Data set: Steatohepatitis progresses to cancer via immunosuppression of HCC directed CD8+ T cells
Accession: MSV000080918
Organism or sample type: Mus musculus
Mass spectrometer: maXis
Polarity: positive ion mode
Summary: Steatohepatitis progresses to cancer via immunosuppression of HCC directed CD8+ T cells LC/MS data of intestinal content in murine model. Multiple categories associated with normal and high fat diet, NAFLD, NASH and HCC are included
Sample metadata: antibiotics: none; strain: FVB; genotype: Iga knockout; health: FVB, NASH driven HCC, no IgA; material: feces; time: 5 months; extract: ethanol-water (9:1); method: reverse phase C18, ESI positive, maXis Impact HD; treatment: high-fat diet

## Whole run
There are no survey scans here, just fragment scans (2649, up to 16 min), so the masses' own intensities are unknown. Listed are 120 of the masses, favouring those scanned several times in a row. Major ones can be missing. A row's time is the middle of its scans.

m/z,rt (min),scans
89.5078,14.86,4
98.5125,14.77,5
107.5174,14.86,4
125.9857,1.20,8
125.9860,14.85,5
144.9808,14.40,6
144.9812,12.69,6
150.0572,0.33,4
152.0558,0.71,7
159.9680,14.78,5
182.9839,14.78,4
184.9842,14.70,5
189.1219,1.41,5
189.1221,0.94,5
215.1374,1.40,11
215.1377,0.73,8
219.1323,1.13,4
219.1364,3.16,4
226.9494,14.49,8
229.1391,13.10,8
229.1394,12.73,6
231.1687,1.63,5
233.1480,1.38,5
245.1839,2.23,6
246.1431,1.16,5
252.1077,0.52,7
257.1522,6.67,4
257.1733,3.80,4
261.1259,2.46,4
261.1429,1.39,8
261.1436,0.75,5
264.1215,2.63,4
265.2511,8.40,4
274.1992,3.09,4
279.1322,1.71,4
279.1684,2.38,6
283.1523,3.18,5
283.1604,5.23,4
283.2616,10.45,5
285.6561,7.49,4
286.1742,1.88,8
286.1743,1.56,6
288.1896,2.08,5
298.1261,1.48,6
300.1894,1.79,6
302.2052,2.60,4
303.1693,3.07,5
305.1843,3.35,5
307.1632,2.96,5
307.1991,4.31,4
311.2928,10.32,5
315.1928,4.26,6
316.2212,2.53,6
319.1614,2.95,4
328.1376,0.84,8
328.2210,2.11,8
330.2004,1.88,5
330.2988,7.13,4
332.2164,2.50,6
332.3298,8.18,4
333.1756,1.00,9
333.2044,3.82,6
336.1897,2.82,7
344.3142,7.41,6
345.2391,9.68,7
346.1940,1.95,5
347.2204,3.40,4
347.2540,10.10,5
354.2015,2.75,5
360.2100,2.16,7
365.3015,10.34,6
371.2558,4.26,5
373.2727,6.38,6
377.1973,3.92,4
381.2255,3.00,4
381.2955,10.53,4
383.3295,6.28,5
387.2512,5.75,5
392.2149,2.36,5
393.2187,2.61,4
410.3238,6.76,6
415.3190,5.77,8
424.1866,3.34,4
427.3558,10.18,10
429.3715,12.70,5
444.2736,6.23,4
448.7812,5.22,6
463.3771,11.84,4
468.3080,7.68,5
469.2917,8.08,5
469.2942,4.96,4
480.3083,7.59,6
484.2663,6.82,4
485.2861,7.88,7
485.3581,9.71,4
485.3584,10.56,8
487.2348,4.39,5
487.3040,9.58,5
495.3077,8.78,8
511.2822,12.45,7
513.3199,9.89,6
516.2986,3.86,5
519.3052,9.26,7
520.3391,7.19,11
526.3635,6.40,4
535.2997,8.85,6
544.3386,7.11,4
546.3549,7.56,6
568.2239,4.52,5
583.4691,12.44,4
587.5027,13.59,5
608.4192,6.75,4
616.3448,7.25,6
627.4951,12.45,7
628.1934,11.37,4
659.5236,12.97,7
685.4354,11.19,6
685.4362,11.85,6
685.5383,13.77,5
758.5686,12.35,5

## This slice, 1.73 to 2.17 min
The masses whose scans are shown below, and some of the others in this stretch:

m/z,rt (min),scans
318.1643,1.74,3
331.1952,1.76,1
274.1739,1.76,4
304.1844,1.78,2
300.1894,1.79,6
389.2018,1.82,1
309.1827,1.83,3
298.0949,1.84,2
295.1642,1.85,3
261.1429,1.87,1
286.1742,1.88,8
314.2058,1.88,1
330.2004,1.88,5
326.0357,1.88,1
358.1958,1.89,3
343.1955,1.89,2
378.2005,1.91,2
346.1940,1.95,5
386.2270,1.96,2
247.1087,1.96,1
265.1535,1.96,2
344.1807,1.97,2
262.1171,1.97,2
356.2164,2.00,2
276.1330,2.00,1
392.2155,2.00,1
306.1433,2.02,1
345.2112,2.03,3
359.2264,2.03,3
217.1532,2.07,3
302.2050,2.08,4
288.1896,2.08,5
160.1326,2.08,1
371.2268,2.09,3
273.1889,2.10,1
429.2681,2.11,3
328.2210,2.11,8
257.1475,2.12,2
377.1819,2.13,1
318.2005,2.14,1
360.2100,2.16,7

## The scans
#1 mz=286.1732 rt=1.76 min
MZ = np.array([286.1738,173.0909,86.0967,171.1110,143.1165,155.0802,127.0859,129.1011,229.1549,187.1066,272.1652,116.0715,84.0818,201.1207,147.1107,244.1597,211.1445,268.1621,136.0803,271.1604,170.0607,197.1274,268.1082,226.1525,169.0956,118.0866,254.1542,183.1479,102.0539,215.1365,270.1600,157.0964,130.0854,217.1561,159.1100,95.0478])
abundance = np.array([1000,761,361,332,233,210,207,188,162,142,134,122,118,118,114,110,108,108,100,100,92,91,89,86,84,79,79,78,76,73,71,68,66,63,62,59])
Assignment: C13H24N3O4+; most likely C13H23N3O4 as [M+H]+. No structure assigned.
Ranked candidates for C13H23N3O4 [M+H]+:
- Ile-Gly-Pro, CCC(C)C(N)C(=O)NCC(=O)N1CCCC1C(=O)O 0.14
- Leu-Pro-Gly, CC(C)CC(N)C(=O)N1CCCC1C(=O)NCC(=O)O 0.14
- CC(C)CC(N)C(=O)NCC(=O)N1CCCC1C(=O)O 0.12
- other 0.60
Peak assignments:
- 286.1738 C13H24N3O4+ (precursor)
- 268.1621 C13H22N3O3+ (H2O lost)
- 229.1549 C11H21N2O3+ (C2H3NO lost)
- 226.1525 C11H20N3O2+ (C2H4O2 lost)
- 215.1365 C10H19N2O3+ (C3H5NO lost)
- 211.1445 C11H19N2O2+ (C2H5NO2 lost)
- 201.1207 C9H17N2O3+ (C4H7NO lost)
- 197.1274 C10H17N2O2+ (C3H7NO2 lost)
- 187.1066 C8H15N2O3+ (C5H9NO lost)
- 183.1479 C10H19N2O+
- 173.0909 C7H13N2O3+
- 171.1110 C8H15N2O2+
- 169.0956 C8H13N2O2+
- 157.0964 C7H13N2O2+
- 155.0802 C7H11N2O2+
- 147.1107 C6H15N2O2+
- 143.1165 C7H15N2O+
- 130.0854 C6H12NO2+
- 129.1011 C6H13N2O+
- 127.0859 C6H11N2O+
- 118.0866 C5H12NO2+
- 116.0715 C5H10NO2+
- 102.0539 C4H8NO2+
- 95.0478 C6H7O+
- 86.0967 C5H12N+
- 84.0818 C5H10N+

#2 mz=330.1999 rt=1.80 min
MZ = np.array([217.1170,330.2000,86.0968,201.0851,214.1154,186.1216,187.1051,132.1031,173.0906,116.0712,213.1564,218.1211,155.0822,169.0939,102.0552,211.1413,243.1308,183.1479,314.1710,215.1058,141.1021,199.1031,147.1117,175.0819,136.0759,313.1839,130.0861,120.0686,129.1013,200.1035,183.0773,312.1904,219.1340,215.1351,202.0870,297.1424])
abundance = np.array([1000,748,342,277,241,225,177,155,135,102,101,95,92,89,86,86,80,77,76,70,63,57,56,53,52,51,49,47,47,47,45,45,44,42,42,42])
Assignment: C15H28N3O5+; most likely C15H27N3O5 as [M+H]+. No structure assigned.
Ranked candidates for C15H27N3O5 [M+H]+:
- Ile-Pro-Thr, CCC(C)C(N)C(=O)N1CCCC1C(=O)NC(C(=O)O)C(C)O 0.20
- Leu-Pro-Thr, CC(C)CC(N)C(=O)N1CCCC1C(=O)NC(C(=O)O)C(C)O 0.06
- Ile-Thr-Pro, CCC(C)C(N)C(=O)NC(C(=O)N1CCCC1C(=O)O)C(C)O 0.03
- other 0.71
Peak assignments:
- 330.2000 C15H28N3O5+ (precursor)
- 314.1710 C14H24N3O5+ (CH4 lost)
- 312.1904 C15H26N3O4+ (H2O lost)
- 243.1308 C11H19N2O4+ (C4H9NO lost)
- 219.1340 C9H19N2O4+
- 217.1170 C9H17N2O4+
- 215.1058 C14H15O2+
- 214.1154 C9H16N3O3+
- 213.1564 C11H21N2O2+
- 211.1413 C11H19N2O2+
- 201.0851 C8H13N2O4+
- 187.1051 C8H15N2O3+
- 186.1216 C8H16N3O2+
- 183.1479 C10H19N2O+
- 183.0773 C8H11N2O3+
- 173.0906 C7H13N2O3+
- 155.0822 C7H11N2O2+
- 147.1117 C6H15N2O2+
- 141.1021 C7H13N2O+
- 136.0759 C8H10NO+
- 132.1031 C6H14NO2+
- 130.0861 C6H12NO2+
- 129.1013 C6H13N2O+
- 116.0712 C5H10NO2+
- 102.0552 C4H8NO2+
- 86.0968 C5H12N+

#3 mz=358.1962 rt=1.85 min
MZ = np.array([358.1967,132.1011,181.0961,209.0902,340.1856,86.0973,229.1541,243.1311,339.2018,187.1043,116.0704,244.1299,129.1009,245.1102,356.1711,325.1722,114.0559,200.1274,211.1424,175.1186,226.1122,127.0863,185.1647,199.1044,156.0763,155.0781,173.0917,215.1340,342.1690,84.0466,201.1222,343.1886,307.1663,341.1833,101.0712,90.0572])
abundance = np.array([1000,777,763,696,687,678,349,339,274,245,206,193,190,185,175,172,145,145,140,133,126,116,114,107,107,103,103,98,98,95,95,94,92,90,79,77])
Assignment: C16H28N3O6+; most likely C16H27N3O6 as [M+H]+. No structure assigned.
Peak assignments:
- 358.1967 C16H28N3O6+ (precursor)
- 340.1856 C16H26N3O5+ (H2O lost)
- 245.1102 C10H17N2O5+
- 243.1311 C11H19N2O4+
- 229.1541 C11H21N2O3+
- 211.1424 C11H19N2O2+
- 209.0902 C10H13N2O3+
- 201.1222 C9H17N2O3+
- 200.1274 C10H18NO3+
- 199.1044 C9H15N2O3+
- 185.1647 C10H21N2O+
- 181.0961 C9H13N2O2+
- 173.0917 C7H13N2O3+
- 156.0763 C6H10N3O2+
- 132.1011 C6H14NO2+
- 129.1009 C6H13N2O+
- 127.0863 C6H11N2O+
- 116.0704 C5H10NO2+
- 114.0559 C5H8NO2+
- 101.0712 C4H9N2O+
- 86.0973 C5H12N+

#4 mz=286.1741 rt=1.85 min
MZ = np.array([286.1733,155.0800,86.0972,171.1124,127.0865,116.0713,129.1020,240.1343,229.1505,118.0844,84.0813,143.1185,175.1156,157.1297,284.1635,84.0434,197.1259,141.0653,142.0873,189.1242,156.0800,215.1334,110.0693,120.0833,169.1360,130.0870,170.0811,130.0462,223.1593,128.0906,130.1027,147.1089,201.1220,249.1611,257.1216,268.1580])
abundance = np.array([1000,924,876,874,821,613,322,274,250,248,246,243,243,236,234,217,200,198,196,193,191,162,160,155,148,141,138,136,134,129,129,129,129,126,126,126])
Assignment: C13H24N3O4+; most likely C13H23N3O4 as [M+H]+. No structure assigned. This scan alone may not settle the call.
Ranked candidates for C13H23N3O4 [M+H]+:
- CC(C)CC(N)C(=O)NCC(=O)N1CCCC1C(=O)O 0.11
- Gly-Leu-Pro, CC(C)CC(NC(=O)CN)C(=O)N1CCCC1C(=O)O 0.10
- other 0.79
Peak assignments:
- 286.1733 C13H24N3O4+ (precursor)
- 240.1343 C11H18N3O3+ (C2H6O lost)
- 201.1220 C9H17N2O3+ (C4H7NO lost)
- 197.1259 C10H17N2O2+ (C3H7NO2 lost)
- 189.1242 C8H17N2O3+ (C5H7NO lost)
- 171.1124 C8H15N2O2+
- 170.0811 C8H12NO3+
- 156.0800 C11H10N+
- 155.0800 C7H11N2O2+
- 143.1185 C7H15N2O+
- 142.0873 C7H12NO2+
- 141.0653 C6H9N2O2+
- 130.0870 C6H12NO2+
- 129.1020 C6H13N2O+
- 127.0865 C6H11N2O+
- 118.0844 C5H12NO2+
- 116.0713 C5H10NO2+
- 110.0693 C5H8N3+
- 86.0972 C5H12N+
- 84.0813 C5H10N+
- 84.0434 C4H6NO+

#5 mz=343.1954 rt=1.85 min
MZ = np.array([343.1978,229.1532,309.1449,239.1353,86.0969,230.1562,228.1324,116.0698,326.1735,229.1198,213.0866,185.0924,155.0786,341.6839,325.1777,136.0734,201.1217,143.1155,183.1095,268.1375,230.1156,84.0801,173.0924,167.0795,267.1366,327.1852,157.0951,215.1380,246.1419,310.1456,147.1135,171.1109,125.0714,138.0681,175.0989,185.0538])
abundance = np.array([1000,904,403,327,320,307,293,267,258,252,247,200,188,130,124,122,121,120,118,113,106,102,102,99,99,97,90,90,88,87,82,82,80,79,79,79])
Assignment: Ion formula probably C15H27N4O5+. This scan alone may not settle the call.
Ranked candidates for C15H26N4O5 [M+H]+:
- Asn-Pro-Ile, CCC(C)C(NC(=O)C1CCCN1C(=O)C(N)CC(N)=O)C(=O)O 0.14
- Asn-Pro-Leu, CC(C)CC(NC(=O)C1CCCN1C(=O)C(N)CC(N)=O)C(=O)O 0.04
- other 0.82
Peak assignments:
- 343.1978 C15H27N4O5+ (precursor)
- 246.1419 C10H20N3O4+ (C5H7NO lost)
- 230.1156 C14H16NO2+
- 229.1532 C11H21N2O3+
- 228.1324 C10H18N3O3+
- 215.1380 C10H19N2O3+
- 213.0866 C9H13N2O4+
- 201.1217 C9H17N2O3+
- 185.0924 C8H13N2O3+
- 185.0538 C7H9N2O4+
- 183.1095 C4H15N4O4+
- 173.0924 C7H13N2O3+
- 171.1109 C8H15N2O2+
- 167.0795 C8H11N2O2+
- 157.0951 C7H13N2O2+
- 147.1135 C6H15N2O2+
- 143.1155 C7H15N2O+
- 125.0714 C6H9N2O+
- 116.0698 C5H10NO2+
- 86.0969 C5H12N+
- 84.0801 C5H10N+

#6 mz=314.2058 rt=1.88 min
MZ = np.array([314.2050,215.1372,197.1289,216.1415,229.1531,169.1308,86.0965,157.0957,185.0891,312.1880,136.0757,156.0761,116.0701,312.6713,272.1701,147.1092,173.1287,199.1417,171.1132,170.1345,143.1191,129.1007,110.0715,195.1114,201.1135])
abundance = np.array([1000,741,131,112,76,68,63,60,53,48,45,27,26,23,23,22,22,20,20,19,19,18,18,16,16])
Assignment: C15H28N3O4+; most likely C15H27N3O4 as [M+H]+. No structure assigned.
Ranked candidates for C15H27N3O4 [M+H]+:
- Val-Pro-Val, CC(C)C(N)C(=O)N1CCCC1C(=O)NC(C(=O)O)C(C)C 0.10
- other 0.90
Peak assignments:
- 314.2050 C15H28N3O4+ (precursor)
- 229.1531 C11H21N2O3+ (C4H7NO lost)
- 215.1372 C10H19N2O3+ (C5H9NO lost)
- 197.1289 C10H17N2O2+
- 185.0891 C8H13N2O3+
- 169.1308 C9H17N2O+
- 157.0957 C7H13N2O2+
- 136.0757 C8H10NO+
- 86.0965 C5H12N+

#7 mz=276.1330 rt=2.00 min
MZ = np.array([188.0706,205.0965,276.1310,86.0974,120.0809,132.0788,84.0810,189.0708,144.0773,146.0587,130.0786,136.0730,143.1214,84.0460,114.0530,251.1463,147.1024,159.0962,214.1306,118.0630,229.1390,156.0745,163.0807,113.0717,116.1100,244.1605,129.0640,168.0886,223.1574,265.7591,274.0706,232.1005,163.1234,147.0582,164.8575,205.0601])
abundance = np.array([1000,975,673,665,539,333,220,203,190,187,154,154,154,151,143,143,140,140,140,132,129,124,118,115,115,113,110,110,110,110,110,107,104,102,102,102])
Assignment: C14H18N3O3+; most likely C14H17N3O3 as [M+H]+. No structure assigned. Class: Carboxylic acids and derivatives.
Ranked candidates for C14H17N3O3 [M+H]+:
- Alanyl-tryptophan, CC(N)C(=O)NC(Cc1c[nH]c2ccccc12)C(=O)O 0.48
- tryptophylalanine, CC(NC(=O)C(N)Cc1c[nH]c2ccccc12)C(=O)O 0.04
- CC(N)C(=O)NC(Cc1cc2ccccc2[nH]1)C(=O)O 0.03
- other 0.45
Peak assignments:
- 276.1310 C14H18N3O3+ (precursor)
- 205.0965 C11H13N2O2+ (C3H5NO lost)
- 205.0601 C10H9N2O3+ (C4H9N lost)
- 188.0706 C11H10NO2+ (C3H8N2O lost)
- 163.1234 C10H15N2+
- 156.0745 C6H10N3O2+
- 146.0587 C9H8NO+
- 132.0788 C9H10N+
- 129.0640 C5H9N2O2+
- 120.0809 C8H10N+
- 118.0630 C8H8N+
- 114.0530 C5H8NO2+
- 113.0717 C5H9N2O+
- 86.0974 C5H12N+
- 84.0810 C5H10N+

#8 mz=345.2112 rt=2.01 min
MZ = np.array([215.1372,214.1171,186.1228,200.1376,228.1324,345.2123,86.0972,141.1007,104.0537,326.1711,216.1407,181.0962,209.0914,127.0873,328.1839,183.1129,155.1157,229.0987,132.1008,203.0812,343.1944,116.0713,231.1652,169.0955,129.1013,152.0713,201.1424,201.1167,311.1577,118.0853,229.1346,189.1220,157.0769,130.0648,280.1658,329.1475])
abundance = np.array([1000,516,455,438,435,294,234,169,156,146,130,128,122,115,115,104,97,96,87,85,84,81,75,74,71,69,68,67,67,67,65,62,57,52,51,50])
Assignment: C15H29N4O5+; most likely C15H28N4O5 as [M+H]+. No structure assigned.
Ranked candidates for C15H28N4O5 [M+H]+:
- Asn-Val-Ile, CCC(C)C(NC(=O)C(NC(=O)C(N)CC(N)=O)C(C)C)C(=O)O 0.07
- Asn-Val-Leu, CC(C)CC(NC(=O)C(NC(=O)C(N)CC(N)=O)C(C)C)C(=O)O 0.05
- Asn-Ile-Val, CCC(C)C(NC(=O)C(N)CC(N)=O)C(=O)NC(C(=O)O)C(C)C 0.03
- other 0.85
Peak assignments:
- 345.2123 C15H29N4O5+ (precursor)
- 328.1839 C15H26N3O5+ (NH3 lost)
- 280.1658 C14H22N3O3+
- 228.1324 C10H18N3O3+
- 215.1372 C10H19N2O3+
- 214.1171 C9H16N3O3+
- 200.1376 C9H18N3O2+
- 189.1220 C8H17N2O3+
- 186.1228 C8H16N3O2+
- 183.1129 C9H15N2O2+
- 181.0962 C9H13N2O2+
- 169.0955 C8H13N2O2+
- 157.0769 C10H9N2+
- 155.1157 C8H15N2O+
- 152.0713 C8H10NO2+
- 141.1007 C7H13N2O+
- 132.1008 C6H14NO2+
- 130.0648 C9H8N+
- 129.1013 C6H13N2O+
- 127.0873 C6H11N2O+
- 118.0853 C5H12NO2+
- 116.0713 C5H10NO2+
- 86.0972 C5H12N+

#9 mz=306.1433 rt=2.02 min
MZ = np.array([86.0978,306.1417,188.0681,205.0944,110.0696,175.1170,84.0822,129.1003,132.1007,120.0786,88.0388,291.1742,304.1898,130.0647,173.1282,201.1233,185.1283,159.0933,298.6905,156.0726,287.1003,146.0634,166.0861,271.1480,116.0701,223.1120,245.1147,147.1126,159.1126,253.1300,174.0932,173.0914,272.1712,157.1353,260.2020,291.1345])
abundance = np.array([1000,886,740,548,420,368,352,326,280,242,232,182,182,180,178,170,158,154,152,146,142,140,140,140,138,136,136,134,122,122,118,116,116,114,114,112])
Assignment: Ion formula probably C15H20N3O4+. This ion alone may not settle the call.
Peak assignments:
- 306.1417 C15H20N3O4+ (precursor)
- 205.0944 C11H13N2O2+
- 201.1233 C9H17N2O3+
- 188.0681 C11H10NO2+
- 185.1283 C9H17N2O2+
- 173.0914 C7H13N2O3+
- 166.0861 C9H12NO2+
- 159.1126 C7H15N2O2+
- 147.1126 C6H15N2O2+
- 132.1007 C6H14NO2+
- 130.0647 C9H8N+
- 129.1003 C6H13N2O+
- 120.0786 C8H10N+
- 116.0701 C5H10NO2+
- 110.0696 C5H8N3+
- 88.0388 C3H6NO2+
- 86.0978 C5H12N+
- 84.0822 C5H10N+

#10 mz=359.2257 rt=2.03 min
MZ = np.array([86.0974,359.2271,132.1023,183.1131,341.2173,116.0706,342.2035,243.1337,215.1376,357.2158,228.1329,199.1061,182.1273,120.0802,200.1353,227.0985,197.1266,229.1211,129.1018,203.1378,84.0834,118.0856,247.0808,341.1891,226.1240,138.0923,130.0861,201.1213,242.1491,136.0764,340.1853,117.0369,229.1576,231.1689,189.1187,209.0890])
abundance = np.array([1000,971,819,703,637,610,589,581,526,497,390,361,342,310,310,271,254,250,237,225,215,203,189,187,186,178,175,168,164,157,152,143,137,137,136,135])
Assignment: C16H31N4O5+; most likely C16H30N4O5 as [M+H]+. No structure assigned.
Peak assignments:
- 359.2271 C16H31N4O5+ (precursor)
- 342.2035 C16H28N3O5+ (NH3 lost)
- 341.2173 C16H29N4O4+ (H2O lost)
- 243.1337 C11H19N2O4+
- 242.1491 C11H20N3O3+
- 231.1689 C11H23N2O3+
- 228.1329 C10H18N3O3+
- 226.1240 C15H16NO+
- 215.1376 C10H19N2O3+
- 209.0890 C5H13N4O5+
- 203.1378 C9H19N2O3+
- 201.1213 C9H17N2O3+
- 199.1061 C9H15N2O3+
- 197.1266 C10H17N2O2+
- 183.1131 C9H15N2O2+
- 182.1273 C9H16N3O+
- 138.0923 C8H12NO+
- 136.0764 C8H10NO+
- 132.1023 C6H14NO2+
- 130.0861 C6H12NO2+
- 129.1018 C6H13N2O+
- 120.0802 C8H10N+
- 118.0856 C5H12NO2+
- 116.0706 C5H10NO2+
- 86.0974 C5H12N+

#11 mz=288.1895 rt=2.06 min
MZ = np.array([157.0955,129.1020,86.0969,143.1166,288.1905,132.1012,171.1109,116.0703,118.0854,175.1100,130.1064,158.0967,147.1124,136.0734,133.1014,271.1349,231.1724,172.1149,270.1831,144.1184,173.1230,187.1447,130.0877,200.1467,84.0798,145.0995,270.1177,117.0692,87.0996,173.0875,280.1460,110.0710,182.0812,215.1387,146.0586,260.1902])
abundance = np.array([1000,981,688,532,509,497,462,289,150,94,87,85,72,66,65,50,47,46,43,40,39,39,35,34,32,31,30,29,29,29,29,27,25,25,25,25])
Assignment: C13H26N3O4+; most likely C13H25N3O4 as [M+H]+. No structure assigned. Class: Carboxylic acids and derivatives.
Ranked candidates for C13H25N3O4 [M+H]+:
- Gly-Val-Leu, CC(C)CC(NC(=O)C(NC(=O)CN)C(C)C)C(=O)O 0.16
- Gly-Leu-Val, CC(C)CC(NC(=O)CN)C(=O)NC(C(=O)O)C(C)C 0.11
- Gly-Val-Ile, CCC(C)C(NC(=O)C(NC(=O)CN)C(C)C)C(=O)O 0.09
- Gly-Ile-Val, CCC(C)C(NC(=O)CN)C(=O)NC(C(=O)O)C(C)C 0.07
- other 0.57
Peak assignments:
- 288.1905 C13H26N3O4+ (precursor)
- 270.1831 C13H24N3O3+ (H2O lost)
- 175.1100 C12H15O+
- 171.1109 C8H15N2O2+
- 157.0955 C7H13N2O2+
- 147.1124 C6H15N2O2+
- 143.1166 C7H15N2O+
- 136.0734 C8H10NO+
- 133.1014 C10H13+
- 132.1012 C6H14NO2+
- 129.1020 C6H13N2O+
- 118.0854 C5H12NO2+
- 116.0703 C5H10NO2+
- 86.0969 C5H12N+

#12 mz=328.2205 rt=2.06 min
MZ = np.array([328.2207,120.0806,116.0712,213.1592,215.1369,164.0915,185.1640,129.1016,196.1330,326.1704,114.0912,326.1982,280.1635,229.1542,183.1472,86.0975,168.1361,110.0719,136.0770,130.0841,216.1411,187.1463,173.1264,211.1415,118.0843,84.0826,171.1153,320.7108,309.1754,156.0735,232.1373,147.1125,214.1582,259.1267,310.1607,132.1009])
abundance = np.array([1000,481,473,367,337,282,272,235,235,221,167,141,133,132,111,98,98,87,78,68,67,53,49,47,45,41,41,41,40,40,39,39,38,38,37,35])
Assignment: C16H30N3O4+; most likely C16H29N3O4 as [M+H]+. No structure assigned.
Ranked candidates for C16H29N3O4 [M+H]+:
- Leu-Val-Pro, CC(C)CC(N)C(=O)NC(C(=O)N1CCCC1C(=O)O)C(C)C 0.06
- Ile-Val-Pro, CCC(C)C(N)C(=O)NC(C(=O)N1CCCC1C(=O)O)C(C)C 0.06
- other 0.88
Peak assignments:
- 328.2207 C16H30N3O4+ (precursor)
- 280.1635 C14H22N3O3+
- 229.1542 C11H21N2O3+ (C5H9NO lost)
- 215.1369 C10H19N2O3+
- 214.1582 C15H20N+
- 213.1592 C11H21N2O2+
- 211.1415 C11H19N2O2+
- 196.1330 C11H18NO2+
- 187.1463 C14H19+
- 185.1640 C10H21N2O+
- 183.1472 C10H19N2O+
- 173.1264 C8H17N2O2+
- 171.1153 C13H15+
- 168.1361 C10H18NO+
- 164.0915 C6H14NO4+
- 147.1125 C6H15N2O2+
- 132.1009 C6H14NO2+
- 130.0841 C6H12NO2+
- 129.1016 C6H13N2O+
- 120.0806 C8H10N+
- 118.0843 C5H12NO2+
- 116.0712 C5H10NO2+
- 114.0912 C6H12NO+
- 86.0975 C5H12N+

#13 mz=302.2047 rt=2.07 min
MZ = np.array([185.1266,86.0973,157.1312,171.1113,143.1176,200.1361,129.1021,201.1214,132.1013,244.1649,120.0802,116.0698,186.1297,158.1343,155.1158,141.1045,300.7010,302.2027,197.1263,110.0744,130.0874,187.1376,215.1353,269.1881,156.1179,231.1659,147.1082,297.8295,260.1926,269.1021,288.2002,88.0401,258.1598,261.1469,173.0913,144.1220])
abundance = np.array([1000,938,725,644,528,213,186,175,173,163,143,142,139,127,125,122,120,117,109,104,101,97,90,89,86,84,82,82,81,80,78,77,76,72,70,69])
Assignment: C14H28N3O4+; most likely C14H27N3O4 as [M+H]+. No structure assigned.
Ranked candidates for C14H27N3O4 [M+H]+:
- Ala-Leu-Val, CC(C)CC(NC(=O)C(C)N)C(=O)NC(C(=O)O)C(C)C 0.17
- Ala-Ile-Val, CCC(C)C(NC(=O)C(C)N)C(=O)NC(C(=O)O)C(C)C 0.09
- Ala-Val-Leu, CC(C)CC(NC(=O)C(NC(=O)C(C)N)C(C)C)C(=O)O 0.03
- other 0.71
Peak assignments:
- 302.2027 C14H28N3O4+ (precursor)
- 260.1926 C12H26N3O3+ (C2H2O lost)
- 244.1649 C11H22N3O3+ (C3H6O lost)
- 201.1214 C9H17N2O3+
- 200.1361 C9H18N3O2+
- 197.1263 C10H17N2O2+
- 185.1266 C9H17N2O2+
- 173.0913 C7H13N2O3+
- 171.1113 C8H15N2O2+
- 157.1312 C8H17N2O+
- 155.1158 C8H15N2O+
- 143.1176 C7H15N2O+
- 132.1013 C6H14NO2+
- 130.0874 C6H12NO2+
- 129.1021 C6H13N2O+
- 120.0802 C8H10N+
- 116.0698 C5H10NO2+
- 88.0401 C3H6NO2+
- 86.0973 C5H12N+

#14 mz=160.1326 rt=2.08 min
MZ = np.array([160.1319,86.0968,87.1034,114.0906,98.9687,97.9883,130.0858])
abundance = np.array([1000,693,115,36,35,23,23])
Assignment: Composition C8H18NO2+; not identified further.
Peak assignments:
- 160.1319 C8H18NO2+ (precursor)
- 114.0906 C6H12NO+ (C2H6O lost)
- 86.0968 C5H12N+ (C3H6O2 lost)

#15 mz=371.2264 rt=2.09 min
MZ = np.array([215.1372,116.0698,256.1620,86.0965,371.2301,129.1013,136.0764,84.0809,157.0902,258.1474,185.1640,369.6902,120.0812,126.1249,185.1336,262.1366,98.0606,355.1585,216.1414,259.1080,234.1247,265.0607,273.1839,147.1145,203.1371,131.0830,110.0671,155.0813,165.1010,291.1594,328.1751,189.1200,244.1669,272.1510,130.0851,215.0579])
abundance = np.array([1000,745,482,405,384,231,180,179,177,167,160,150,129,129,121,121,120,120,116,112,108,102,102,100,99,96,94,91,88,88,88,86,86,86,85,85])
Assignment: Ion formula probably C17H31N4O5+. This ion alone may not settle the call.
Peak assignments:
- 371.2301 C17H31N4O5+ (precursor)
- 262.1366 C10H20N3O5+
- 258.1474 C16H20NO2+
- 256.1620 C12H22N3O3+
- 215.1372 C10H19N2O3+
- 203.1371 C9H19N2O3+
- 185.1640 C10H21N2O+
- 185.1336 C14H17+
- 165.1010 C9H13N2O+
- 155.0813 C7H11N2O2+
- 147.1145 C11H15+
- 136.0764 C8H10NO+
- 131.0830 C10H11+
- 130.0851 C6H12NO2+
- 129.1013 C6H13N2O+
- 120.0812 C8H10N+
- 116.0698 C5H10NO2+
- 98.0606 C5H8NO+
- 86.0965 C5H12N+
- 84.0809 C5H10N+

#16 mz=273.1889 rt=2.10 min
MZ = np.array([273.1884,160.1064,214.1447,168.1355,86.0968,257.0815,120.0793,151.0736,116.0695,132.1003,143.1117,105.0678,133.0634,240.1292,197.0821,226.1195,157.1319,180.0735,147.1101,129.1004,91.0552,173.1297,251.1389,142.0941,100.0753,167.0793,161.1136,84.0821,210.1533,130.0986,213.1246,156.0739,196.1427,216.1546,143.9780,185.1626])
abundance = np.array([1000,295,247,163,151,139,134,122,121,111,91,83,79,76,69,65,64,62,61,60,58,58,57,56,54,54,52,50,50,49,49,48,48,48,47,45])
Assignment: C12H25N4O3+; most likely C12H24N4O3 as [M+H]+. No structure assigned. Class: Carboxylic acids and derivatives. This scan alone may not settle the call.
Ranked candidates for C12H24N4O3 [M+H]+:
- CCC(C)C(NC(=O)CCCCNC(=N)N)C(=O)O (in silico) 0.10
- CC(C)CC(NC(=O)CCCCNC(=N)N)C(=O)O (in silico) 0.06
- other 0.84
Peak assignments:
- 273.1884 C12H25N4O3+ (precursor)
- 214.1447 C11H20NO3+ (CH5N3 lost)
- 213.1246 C10H17N2O3+ (C2H8N2 lost)
- 196.1427 C10H18N3O+ (C2H7NO2 lost)
- 185.1626 C10H21N2O+ (C2H4N2O2 lost)
- 173.1297 C8H17N2O2+
- 160.1064 C6H14N3O2+
- 157.1319 C8H17N2O+
- 151.0736 C9H11O2+
- 133.0634 C9H9O+
- 132.1003 C6H14NO2+
- 129.1004 C6H13N2O+
- 120.0793 C8H10N+
- 116.0695 C5H10NO2+
- 105.0678 C8H9+
- 100.0753 C5H10NO+
- 91.0552 C7H7+
- 86.0968 C5H12N+
- 84.0821 C5H10N+

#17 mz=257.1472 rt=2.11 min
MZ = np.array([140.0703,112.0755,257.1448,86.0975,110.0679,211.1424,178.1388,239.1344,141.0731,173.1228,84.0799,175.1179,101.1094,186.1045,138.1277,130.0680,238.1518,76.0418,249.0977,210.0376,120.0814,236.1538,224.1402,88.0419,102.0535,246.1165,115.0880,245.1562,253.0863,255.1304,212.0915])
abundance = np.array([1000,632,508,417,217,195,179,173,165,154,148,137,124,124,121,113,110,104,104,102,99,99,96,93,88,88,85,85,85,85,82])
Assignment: Tentative formulas, best first: C12H21N2O4+, score 0.71. The first would be C12H20N2O4 as [M+H]+. If C12H21N2O4+: assigned ions: 212.0915 C10H14NO4+, 211.1424 C11H19N2O2+, 140.0703 C7H10NO2+, 138.1277 C9H16N+, 120.0814 C8H10N+, 112.0755 C6H10NO+, 102.0535 C4H8NO2+, 86.0975 C5H12N+, 84.0799 C5H10N+. Neutral losses: CH2O2 to 211.1424.

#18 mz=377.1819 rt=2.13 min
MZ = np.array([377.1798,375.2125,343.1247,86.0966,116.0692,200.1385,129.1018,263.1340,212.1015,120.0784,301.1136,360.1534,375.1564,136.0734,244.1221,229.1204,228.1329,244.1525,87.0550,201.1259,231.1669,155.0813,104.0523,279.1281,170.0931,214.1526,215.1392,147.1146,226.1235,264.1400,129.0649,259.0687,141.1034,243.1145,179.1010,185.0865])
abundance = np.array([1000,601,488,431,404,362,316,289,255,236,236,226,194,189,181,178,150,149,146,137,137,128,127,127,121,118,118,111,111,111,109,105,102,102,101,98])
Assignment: C18H25N4O5+; most likely C18H24N4O5 as [M+H]+. No structure assigned. This scan alone may not settle the call.
Peak assignments:
- 377.1798 C18H25N4O5+ (precursor)
- 360.1534 C18H22N3O5+ (NH3 lost)
- 301.1136 C16H17N2O4+ (C2H8N2O lost)
- 263.1340 C9H19N4O5+
- 259.0687 C13H11N2O4+
- 244.1525 C12H22NO4+
- 243.1145 C14H15N2O2+
- 229.1204 C15H17O2+
- 228.1329 C10H18N3O3+
- 226.1235 C15H16NO+
- 215.1392 C10H19N2O3+
- 214.1526 C10H20N3O2+
- 212.1015 C9H14N3O3+
- 201.1259 C14H17O+
- 200.1385 C9H18N3O2+
- 179.1010 C6H15N2O4+
- 155.0813 C7H11N2O2+
- 147.1146 C11H15+
- 141.1034 C7H13N2O+
- 129.1018 C6H13N2O+
- 129.0649 C5H9N2O2+
- 116.0692 C5H10NO2+
- 87.0550 C3H7N2O+
- 86.0966 C5H12N+

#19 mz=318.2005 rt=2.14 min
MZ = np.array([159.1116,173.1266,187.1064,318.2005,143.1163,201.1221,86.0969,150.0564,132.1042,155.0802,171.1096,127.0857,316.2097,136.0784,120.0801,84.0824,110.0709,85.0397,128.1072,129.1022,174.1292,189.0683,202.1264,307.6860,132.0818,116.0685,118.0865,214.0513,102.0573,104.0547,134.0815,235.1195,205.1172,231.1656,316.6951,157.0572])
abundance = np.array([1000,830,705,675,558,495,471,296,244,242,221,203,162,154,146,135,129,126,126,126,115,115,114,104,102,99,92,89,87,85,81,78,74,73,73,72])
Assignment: C14H28N3O5+; most likely C14H27N3O5 as [M+H]+. No structure assigned. Class: Carboxylic acids and derivatives.
Peak assignments:
- 318.2005 C14H28N3O5+ (precursor)
- 205.1172 C8H17N2O4+
- 201.1221 C9H17N2O3+
- 187.1064 C8H15N2O3+
- 173.1266 C8H17N2O2+
- 159.1116 C7H15N2O2+
- 155.0802 C7H11N2O2+
- 143.1163 C7H15N2O+
- 134.0815 C5H12NO3+
- 132.0818 C9H10N+
- 129.1022 C6H13N2O+
- 128.1072 C7H14NO+
- 127.0857 C6H11N2O+
- 120.0801 C8H10N+
- 118.0865 C5H12NO2+
- 116.0685 C5H10NO2+
- 110.0709 C5H8N3+
- 86.0969 C5H12N+
- 85.0397 C3H5N2O+

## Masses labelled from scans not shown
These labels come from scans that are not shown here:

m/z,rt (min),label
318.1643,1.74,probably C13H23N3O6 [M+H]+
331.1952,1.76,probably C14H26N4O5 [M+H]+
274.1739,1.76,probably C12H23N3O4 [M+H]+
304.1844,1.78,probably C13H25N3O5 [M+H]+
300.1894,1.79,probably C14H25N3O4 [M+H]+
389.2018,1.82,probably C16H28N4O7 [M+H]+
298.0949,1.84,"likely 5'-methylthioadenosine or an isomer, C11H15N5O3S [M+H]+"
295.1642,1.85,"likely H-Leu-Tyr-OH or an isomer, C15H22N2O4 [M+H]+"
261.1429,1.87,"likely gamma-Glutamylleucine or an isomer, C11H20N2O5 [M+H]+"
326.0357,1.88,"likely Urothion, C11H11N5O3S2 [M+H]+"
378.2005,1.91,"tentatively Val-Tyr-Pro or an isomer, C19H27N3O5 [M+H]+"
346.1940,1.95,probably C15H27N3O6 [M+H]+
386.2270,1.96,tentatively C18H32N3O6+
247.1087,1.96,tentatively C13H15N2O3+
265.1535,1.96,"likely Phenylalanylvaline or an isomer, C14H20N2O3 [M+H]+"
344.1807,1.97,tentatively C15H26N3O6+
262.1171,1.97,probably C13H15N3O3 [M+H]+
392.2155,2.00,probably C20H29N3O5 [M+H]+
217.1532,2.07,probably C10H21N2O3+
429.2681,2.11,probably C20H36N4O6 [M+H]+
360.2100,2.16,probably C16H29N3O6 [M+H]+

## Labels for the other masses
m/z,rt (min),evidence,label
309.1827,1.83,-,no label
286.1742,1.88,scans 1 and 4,probably C13H23N3O4 [M+H]+
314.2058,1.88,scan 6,probably C15H27N3O4 [M+H]+
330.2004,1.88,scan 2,probably C15H27N3O5 [M+H]+
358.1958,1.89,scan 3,probably C16H27N3O6 [M+H]+
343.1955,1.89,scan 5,tentatively C15H27N4O5+
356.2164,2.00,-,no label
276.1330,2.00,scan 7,probably C14H17N3O3 [M+H]+
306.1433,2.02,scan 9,tentatively C15H20N3O4+
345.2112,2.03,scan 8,probably C15H28N4O5 [M+H]+
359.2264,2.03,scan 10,probably C16H30N4O5 [M+H]+
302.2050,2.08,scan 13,probably C14H27N3O4 [M+H]+
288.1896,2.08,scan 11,probably C13H25N3O4 [M+H]+
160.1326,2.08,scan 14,C8H18NO2+
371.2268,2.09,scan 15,tentatively C17H31N4O5+
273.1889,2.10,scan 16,probably C12H24N4O3 [M+H]+
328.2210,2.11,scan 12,probably C16H29N3O4 [M+H]+
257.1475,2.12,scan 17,no label
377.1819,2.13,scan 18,probably C18H24N4O5 [M+H]+
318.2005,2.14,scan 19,probably C14H27N3O5 [M+H]+